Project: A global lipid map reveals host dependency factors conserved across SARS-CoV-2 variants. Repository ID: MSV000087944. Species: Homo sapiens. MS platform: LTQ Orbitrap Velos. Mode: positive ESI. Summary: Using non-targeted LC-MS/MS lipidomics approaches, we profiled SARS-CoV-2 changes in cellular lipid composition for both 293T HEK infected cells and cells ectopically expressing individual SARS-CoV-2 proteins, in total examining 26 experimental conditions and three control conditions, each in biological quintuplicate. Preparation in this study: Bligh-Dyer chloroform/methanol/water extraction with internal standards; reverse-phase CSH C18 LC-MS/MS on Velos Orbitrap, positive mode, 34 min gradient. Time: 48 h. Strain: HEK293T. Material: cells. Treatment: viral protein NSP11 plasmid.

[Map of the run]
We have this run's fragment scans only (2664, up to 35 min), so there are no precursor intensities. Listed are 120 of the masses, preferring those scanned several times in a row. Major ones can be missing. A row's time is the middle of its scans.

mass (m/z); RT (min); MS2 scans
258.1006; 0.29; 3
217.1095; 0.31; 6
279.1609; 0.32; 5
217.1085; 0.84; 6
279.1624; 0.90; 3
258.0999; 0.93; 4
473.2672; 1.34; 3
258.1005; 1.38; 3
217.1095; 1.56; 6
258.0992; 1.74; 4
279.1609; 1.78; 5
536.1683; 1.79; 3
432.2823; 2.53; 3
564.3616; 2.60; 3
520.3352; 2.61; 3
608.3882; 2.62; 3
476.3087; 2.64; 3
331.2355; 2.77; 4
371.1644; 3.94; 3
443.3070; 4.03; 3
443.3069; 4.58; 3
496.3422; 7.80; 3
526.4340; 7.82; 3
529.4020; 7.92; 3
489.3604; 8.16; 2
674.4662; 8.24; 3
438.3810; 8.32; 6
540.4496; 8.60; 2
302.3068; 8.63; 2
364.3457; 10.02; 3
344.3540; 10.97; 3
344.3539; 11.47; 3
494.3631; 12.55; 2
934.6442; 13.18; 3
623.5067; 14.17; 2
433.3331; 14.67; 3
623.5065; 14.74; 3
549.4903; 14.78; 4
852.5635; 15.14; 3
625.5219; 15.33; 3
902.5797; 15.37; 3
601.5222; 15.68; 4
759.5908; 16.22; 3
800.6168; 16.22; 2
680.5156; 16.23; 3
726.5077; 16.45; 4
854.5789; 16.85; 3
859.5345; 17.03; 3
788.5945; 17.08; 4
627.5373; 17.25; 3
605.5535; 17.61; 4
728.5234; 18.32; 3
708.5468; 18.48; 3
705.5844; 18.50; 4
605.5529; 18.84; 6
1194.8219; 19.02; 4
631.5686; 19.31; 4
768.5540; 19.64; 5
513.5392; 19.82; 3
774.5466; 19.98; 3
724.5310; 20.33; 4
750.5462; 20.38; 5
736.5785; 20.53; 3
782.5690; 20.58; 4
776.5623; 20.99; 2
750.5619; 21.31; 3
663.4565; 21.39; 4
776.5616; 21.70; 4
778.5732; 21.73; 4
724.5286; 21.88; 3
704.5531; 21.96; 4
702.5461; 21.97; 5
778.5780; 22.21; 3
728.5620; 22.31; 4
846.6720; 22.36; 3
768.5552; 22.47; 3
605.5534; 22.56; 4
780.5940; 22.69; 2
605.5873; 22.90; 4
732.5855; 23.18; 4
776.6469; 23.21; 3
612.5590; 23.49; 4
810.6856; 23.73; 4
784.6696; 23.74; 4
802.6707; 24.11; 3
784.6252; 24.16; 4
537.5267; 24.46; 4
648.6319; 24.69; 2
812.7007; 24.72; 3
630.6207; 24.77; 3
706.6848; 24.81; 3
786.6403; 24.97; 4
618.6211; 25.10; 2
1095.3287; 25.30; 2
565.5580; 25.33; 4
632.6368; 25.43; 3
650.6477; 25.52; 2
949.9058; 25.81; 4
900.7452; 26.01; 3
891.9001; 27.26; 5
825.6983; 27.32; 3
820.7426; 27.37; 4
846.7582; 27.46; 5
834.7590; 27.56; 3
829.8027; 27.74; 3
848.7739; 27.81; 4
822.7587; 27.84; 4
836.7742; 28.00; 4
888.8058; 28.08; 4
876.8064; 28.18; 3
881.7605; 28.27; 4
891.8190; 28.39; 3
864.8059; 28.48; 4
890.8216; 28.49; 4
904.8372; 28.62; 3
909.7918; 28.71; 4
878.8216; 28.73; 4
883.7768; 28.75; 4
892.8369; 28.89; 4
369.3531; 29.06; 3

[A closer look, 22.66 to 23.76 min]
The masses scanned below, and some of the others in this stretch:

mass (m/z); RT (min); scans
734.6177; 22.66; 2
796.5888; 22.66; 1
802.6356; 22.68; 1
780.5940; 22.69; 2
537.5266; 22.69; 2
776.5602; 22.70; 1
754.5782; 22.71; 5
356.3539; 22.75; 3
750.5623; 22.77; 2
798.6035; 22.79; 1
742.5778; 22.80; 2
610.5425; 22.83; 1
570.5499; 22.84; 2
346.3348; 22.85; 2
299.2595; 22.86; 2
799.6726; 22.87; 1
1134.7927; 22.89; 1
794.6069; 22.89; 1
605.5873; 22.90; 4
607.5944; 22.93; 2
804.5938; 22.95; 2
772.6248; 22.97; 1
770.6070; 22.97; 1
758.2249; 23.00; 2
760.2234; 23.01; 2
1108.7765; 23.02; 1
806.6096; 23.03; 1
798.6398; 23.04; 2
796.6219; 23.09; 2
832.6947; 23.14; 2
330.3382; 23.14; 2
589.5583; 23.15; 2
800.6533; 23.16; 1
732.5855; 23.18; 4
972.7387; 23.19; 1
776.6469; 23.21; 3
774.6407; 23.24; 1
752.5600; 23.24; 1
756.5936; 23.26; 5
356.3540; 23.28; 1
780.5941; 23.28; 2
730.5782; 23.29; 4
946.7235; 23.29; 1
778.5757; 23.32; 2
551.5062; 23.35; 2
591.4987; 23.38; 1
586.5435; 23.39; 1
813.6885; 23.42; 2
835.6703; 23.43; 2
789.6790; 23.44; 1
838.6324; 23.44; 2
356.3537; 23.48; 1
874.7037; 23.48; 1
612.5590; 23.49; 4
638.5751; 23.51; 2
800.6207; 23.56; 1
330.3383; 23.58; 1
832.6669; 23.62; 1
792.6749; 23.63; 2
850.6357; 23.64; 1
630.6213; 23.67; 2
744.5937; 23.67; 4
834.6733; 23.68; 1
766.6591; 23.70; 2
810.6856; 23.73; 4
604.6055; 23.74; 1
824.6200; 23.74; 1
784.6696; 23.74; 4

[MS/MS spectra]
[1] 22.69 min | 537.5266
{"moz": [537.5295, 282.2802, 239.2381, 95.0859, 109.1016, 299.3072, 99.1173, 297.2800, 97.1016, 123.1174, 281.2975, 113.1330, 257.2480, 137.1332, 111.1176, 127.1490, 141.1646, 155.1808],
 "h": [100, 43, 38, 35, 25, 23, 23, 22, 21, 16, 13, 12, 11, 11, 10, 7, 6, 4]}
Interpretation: Small ions: 141.1646 C10H21+, 137.1332 C10H17+, 127.1490 C9H19+, 123.1174 C9H15+, 113.1330 C8H17+, 111.1176 C8H15+, 109.1016 C8H13+, 99.1173 C7H15+, 97.1016 C7H13+, 95.0859 C7H11+.

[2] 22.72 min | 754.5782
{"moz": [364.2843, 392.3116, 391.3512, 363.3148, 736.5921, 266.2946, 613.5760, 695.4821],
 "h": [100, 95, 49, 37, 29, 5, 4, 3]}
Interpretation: Best ion formula, uncertain: C43H81NO7P+. This scan alone may not settle the call.

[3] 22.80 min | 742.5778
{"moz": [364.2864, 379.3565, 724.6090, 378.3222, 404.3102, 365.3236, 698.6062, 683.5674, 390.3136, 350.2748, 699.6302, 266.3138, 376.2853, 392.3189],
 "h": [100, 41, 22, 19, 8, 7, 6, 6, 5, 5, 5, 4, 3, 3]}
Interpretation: A weak lead: PE 37:1, C42H82NO8P, [M+H-H2O]+. This scan alone may not settle the call. Confidence 0.66.
Assigned peaks:
  364.2864: C22H38NO3+

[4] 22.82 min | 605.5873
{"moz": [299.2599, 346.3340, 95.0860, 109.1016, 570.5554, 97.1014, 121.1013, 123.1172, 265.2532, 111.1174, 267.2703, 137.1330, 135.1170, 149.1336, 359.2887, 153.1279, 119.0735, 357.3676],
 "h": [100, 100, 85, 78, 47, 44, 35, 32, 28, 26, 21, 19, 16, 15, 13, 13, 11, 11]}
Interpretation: Likely inorganic or metal-containing ion. This scan alone may not settle the call. Confidence 0.78.

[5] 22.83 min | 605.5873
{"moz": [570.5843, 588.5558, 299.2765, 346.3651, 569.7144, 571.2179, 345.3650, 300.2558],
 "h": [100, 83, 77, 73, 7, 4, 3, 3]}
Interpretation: Likely inorganic or metal-containing ion. This scan alone may not settle the call. Confidence 0.78.

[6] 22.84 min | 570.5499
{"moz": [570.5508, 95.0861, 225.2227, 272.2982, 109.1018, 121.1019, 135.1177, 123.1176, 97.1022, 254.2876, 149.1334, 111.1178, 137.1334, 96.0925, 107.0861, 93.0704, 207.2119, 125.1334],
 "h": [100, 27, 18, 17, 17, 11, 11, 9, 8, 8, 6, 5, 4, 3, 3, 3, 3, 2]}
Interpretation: Best ion formula, uncertain: C35H72NO4+. This scan alone may not settle the call. Confidence 0.63.
Assigned peaks:
  93.0704: C7H9+
  95.0861: C7H11+
  97.1022: C7H13+
  107.0861: C8H11+
  109.1018: C8H13+
  111.1178: C8H15+
  121.1019: C9H13+
  123.1176: C9H15+
  125.1334: C9H17+
  135.1177: C10H15+
  137.1334: C10H17+
  149.1334: C11H17+
  207.2119: C15H27+
  225.2227: C15H29O+
  570.5508: C35H72NO4+ (precursor)

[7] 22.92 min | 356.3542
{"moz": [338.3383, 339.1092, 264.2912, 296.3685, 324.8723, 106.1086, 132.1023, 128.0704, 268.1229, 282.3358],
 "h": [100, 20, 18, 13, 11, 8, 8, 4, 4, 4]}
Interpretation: Best ion formula, uncertain: C22H46NO2+.

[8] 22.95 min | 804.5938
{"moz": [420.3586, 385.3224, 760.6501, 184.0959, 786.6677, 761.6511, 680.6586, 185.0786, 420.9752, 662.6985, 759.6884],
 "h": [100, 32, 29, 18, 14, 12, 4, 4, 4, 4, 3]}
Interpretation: Ion formula C47H83NO7P+; adduct and structure open. This scan alone may not settle the call.

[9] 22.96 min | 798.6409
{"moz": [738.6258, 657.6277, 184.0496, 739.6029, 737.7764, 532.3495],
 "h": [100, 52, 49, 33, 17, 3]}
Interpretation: Best ion formula, uncertain: C46H89NO7P+. This scan alone may not settle the call.

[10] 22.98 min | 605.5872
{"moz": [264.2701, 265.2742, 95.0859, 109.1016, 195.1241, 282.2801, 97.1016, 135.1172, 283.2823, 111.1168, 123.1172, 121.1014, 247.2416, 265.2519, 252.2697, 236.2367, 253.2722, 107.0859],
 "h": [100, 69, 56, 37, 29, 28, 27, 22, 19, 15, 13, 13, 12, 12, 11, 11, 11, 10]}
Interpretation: Small ions: 135.1172 C10H15+, 123.1172 C9H15+, 121.1014 C9H13+, 109.1016 C8H13+, 107.0859 C8H11+, 97.1016 C7H13+, 95.0859 C7H11+.

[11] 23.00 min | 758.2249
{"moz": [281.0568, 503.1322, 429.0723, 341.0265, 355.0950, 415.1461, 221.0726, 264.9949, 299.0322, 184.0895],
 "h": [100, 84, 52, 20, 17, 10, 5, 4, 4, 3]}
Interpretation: Likely siloxane background ion. This scan alone may not settle the call. Confidence 0.93.

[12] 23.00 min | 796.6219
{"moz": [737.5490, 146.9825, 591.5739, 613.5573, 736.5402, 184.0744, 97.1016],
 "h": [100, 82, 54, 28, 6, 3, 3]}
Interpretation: Best ion formula, uncertain: C44H88NNaO7P+. Confidence 0.80. Class: Glycerophospholipids.
Assigned peaks:
  146.9825: C2H5NaO4P+
  591.5739: C39H75O3+
  737.5490: C41H79NaO7P+ (loss of C3H9N)

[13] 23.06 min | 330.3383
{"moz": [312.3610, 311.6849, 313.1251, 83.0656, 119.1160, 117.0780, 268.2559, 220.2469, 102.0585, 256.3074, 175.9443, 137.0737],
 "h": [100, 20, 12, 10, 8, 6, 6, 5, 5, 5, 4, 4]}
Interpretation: Best ion formula, uncertain: C20H44NO2+. Much of the strong signal is not assigned to this ion.

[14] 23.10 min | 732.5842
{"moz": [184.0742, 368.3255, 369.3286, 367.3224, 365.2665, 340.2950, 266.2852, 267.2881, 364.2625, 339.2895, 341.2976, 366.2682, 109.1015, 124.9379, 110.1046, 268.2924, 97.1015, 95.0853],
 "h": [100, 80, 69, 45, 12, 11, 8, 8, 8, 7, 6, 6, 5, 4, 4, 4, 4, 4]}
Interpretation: Best ion formula, uncertain: C41H81NO7P+. What was isolated is the M+2 isotope of that ion.

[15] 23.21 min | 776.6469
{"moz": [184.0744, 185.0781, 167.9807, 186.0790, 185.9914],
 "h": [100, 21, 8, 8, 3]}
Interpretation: Likely the lipid PC O-36:1 (C44H88NO7P, [M+H]+). What was isolated is the M+2 isotope of that ion. Confidence 0.77.

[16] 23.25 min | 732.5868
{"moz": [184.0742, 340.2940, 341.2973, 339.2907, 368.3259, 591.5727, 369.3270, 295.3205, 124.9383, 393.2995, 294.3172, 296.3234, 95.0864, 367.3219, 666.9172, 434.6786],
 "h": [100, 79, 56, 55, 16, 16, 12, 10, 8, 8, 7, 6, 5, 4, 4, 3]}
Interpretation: Best ion formula, uncertain: C41H81NO7P+. What was isolated is the M+2 isotope of that ion. Confidence 0.57.

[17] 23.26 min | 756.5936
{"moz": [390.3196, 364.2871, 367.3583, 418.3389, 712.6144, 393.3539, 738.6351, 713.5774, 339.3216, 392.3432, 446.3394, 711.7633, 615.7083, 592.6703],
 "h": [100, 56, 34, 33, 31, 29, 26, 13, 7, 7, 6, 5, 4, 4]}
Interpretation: Best ion formula, uncertain: C43H83NO7P+. This scan alone may not settle the call. Confidence 0.69.
Assigned peaks:
  364.2871: C22H38NO3+
  367.3583: C24H47O2+
  393.3539: C29H45+

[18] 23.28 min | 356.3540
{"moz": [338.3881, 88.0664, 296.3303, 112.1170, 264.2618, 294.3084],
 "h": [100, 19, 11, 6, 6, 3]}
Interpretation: Ion formula C22H46NO2+; adduct and structure open. Much of the strong signal is not assigned to this ion.

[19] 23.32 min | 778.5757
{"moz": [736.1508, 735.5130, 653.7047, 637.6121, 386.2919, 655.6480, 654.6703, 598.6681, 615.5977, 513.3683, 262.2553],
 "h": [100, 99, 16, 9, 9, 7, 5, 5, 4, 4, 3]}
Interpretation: Best ion formula, uncertain: C43H82NNaO7P+. This scan alone may not settle the call. Much of the strong signal is not assigned to this ion.

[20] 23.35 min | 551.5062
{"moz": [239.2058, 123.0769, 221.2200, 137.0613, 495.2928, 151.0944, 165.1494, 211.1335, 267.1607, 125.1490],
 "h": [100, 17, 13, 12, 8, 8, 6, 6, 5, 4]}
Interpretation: Ion formula C35H67O4+; adduct and structure open. This scan alone may not settle the call. Much of the strong signal is not assigned to this ion.

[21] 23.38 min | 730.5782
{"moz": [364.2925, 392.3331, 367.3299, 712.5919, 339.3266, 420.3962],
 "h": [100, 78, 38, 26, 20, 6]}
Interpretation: Best ion formula, uncertain: C41H81NO7P+.

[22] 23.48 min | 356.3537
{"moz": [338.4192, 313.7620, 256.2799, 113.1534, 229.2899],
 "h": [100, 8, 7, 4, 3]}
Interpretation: Ion formula C22H46NO2+; adduct and structure open. Much of the strong signal is not assigned to this ion.

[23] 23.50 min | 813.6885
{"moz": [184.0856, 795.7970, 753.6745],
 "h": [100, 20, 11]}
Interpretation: Likely formula C47H93N2O6P ([M+H]+, ion C47H94N2O6P+). This scan alone may not settle the call. Confidence 0.79.
Assigned peaks:
  184.0856: C8H12N2O3+•

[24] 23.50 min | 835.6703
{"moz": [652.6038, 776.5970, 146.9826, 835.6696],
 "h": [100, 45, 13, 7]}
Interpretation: Comes out with scan 23, and the two masses fit one molecule, C47H93N2O6P, as [M+H]+ there and [M+Na]+ here. Lipid SM 42:2;O2 (C47H93N2O6P, [M+Na]+); chains and positions are not fixed. Confidence 0.95.
Assigned peaks:
  146.9826: C2H5NaO4P+
  652.6038: C42H79NNaO2+ (loss of C5H14NO4P)
  776.5970: C44H84NNaO6P+ (loss of C3H9N)
  835.6696: C47H93N2NaO6P+ (precursor)

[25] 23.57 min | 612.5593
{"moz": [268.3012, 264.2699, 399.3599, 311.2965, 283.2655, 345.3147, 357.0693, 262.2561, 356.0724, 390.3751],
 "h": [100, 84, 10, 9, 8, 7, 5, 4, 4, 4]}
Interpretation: Best ion formula, uncertain: C37H74NO5+. Confidence 0.81.
Assigned peaks:
  264.2699: C18H34N+
  268.3012: C18H38N+
  283.2655: C18H35O2+
  311.2965: C20H39O2+

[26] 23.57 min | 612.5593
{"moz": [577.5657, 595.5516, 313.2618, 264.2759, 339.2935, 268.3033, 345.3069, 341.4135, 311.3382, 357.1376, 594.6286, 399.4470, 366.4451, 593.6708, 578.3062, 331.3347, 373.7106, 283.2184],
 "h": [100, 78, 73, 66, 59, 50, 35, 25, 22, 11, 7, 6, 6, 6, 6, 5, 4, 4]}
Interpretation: Best ion formula, uncertain: C37H74NO5+. Much of the strong signal is not assigned to this ion.

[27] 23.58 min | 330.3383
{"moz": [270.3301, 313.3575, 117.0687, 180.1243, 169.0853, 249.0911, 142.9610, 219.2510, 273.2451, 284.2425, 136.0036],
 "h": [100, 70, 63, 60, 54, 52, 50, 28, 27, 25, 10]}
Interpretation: Likely formula C20H40O2 ([M+NH4]+, ion C20H44NO2+). Much of the strong signal is not assigned to this ion.

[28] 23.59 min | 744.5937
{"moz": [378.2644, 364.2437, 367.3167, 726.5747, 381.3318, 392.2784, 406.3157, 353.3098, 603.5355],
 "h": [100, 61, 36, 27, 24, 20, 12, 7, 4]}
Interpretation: Best ion formula, uncertain: C42H83NO7P+. This scan alone may not settle the call.

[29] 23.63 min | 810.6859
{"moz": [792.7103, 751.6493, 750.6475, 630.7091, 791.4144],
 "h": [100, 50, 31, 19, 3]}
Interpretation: Best ion formula, uncertain: C48H92NO8+. This scan alone may not settle the call. Much of the strong signal is not assigned to this ion.

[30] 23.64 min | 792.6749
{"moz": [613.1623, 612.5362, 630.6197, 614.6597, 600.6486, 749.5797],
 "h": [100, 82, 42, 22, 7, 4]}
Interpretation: Best ion formula, uncertain: C48H90NO7+. Confidence 0.78.
Assigned peaks:
  600.6486: C42H82N+ (loss of C6H8O7)
  630.6197: C42H80NO2+ (loss of C6H10O5)

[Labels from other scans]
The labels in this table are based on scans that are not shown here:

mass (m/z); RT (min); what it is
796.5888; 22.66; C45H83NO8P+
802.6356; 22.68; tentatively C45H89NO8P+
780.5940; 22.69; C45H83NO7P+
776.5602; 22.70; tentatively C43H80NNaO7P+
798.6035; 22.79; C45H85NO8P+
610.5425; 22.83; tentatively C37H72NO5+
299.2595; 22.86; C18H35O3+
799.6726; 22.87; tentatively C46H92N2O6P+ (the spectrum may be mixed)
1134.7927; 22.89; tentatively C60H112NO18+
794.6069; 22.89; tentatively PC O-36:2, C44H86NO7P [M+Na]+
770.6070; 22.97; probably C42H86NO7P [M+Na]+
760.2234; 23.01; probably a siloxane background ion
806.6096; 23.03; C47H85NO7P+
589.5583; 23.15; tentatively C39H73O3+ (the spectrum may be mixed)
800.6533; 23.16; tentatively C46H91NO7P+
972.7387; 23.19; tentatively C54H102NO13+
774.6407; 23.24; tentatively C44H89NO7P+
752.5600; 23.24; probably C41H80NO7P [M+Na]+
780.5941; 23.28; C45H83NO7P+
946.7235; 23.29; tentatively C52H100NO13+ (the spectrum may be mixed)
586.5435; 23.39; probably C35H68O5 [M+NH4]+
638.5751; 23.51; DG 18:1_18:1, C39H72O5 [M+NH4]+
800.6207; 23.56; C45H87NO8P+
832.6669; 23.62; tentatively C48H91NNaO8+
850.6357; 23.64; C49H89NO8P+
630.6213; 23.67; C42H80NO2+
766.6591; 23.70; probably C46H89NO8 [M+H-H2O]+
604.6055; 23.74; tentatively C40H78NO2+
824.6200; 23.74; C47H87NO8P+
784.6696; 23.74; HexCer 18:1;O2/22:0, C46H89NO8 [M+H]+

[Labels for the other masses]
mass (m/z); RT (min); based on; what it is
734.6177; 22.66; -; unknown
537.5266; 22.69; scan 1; unknown
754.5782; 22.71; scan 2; tentatively C43H81NO7P+
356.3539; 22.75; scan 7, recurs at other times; tentatively C22H46NO2+ (perhaps background, or a peak's tail)
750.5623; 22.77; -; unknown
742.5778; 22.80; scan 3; tentatively PE 37:1, C42H82NO8P [M+H-H2O]+
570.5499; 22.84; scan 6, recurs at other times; tentatively C35H72NO4+ (perhaps background, or a peak's tail)
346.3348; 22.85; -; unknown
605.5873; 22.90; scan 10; unknown
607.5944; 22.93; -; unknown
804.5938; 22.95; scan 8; probably C47H83NO7P+
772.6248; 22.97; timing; probably [M+H]+ of the molecule that gives 794.6069 (tentatively PC O-36:2)
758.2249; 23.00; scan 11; probably a siloxane background ion
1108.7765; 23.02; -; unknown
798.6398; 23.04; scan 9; tentatively C46H89NO7P+
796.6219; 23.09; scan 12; tentatively C44H88NNaO7P+
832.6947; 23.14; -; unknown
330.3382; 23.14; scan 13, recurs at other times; tentatively C20H44NO2+ (the spectrum may be mixed) (perhaps background, or a peak's tail)
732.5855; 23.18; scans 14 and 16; perhaps an isotope peak of C41H81NO7P+
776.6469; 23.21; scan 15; perhaps an isotope peak of C44H89NO7P+
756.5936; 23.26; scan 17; tentatively C43H83NO7P+
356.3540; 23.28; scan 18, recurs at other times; probably C22H46NO2+ (the spectrum may be mixed) (perhaps background, or a peak's tail)
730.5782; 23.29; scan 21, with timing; probably [M+H]+ of the molecule that gives 752.5600 (C41H80NO7P)
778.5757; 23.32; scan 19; tentatively C43H82NNaO7P+ (the spectrum may be mixed)
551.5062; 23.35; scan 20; probably C35H67O4+ (the spectrum may be mixed)
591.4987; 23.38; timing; probably [M+Na]+ of the molecule that gives 586.5435 (C35H68O5)
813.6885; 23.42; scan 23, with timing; probably [M+H]+ of the molecule that gives 835.6703 (SM 42:2;O2)
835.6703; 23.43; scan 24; SM 42:2;O2, C47H93N2O6P [M+Na]+
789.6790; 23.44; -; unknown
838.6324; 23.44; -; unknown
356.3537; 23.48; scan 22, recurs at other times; probably C22H46NO2+ (the spectrum may be mixed) (perhaps background, or a peak's tail)
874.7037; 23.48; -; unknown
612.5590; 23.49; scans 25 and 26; tentatively C37H74NO5+
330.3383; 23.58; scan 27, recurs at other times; probably C20H40O2 [M+NH4]+ (the spectrum may be mixed) (perhaps background, or a peak's tail)
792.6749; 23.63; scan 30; tentatively C48H90NO7+
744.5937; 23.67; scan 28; tentatively C42H83NO7P+
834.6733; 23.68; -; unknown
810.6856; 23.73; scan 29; tentatively C48H92NO8+ (the spectrum may be mixed)

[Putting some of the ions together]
- At 22.89 min, 2 masses probably come from one molecule, tentatively PC O-36:2 (C44H86NO7P): 794.6069 [M+Na]+ and 772.6248 [M+H]+.
- At 23.24 min, 2 masses probably come from one molecule, C41H80NO7P: 752.5600 [M+Na]+ and 730.5782 [M+H]+.
- At 23.39 min, 2 masses probably come from one molecule, C35H68O5: 586.5435 [M+NH4]+ and 591.4987 [M+Na]+.
- At 23.43 min, 2 masses probably come from one molecule, SM 42:2;O2 (C47H93N2O6P): 835.6703 [M+Na]+ and 813.6885 [M+H]+.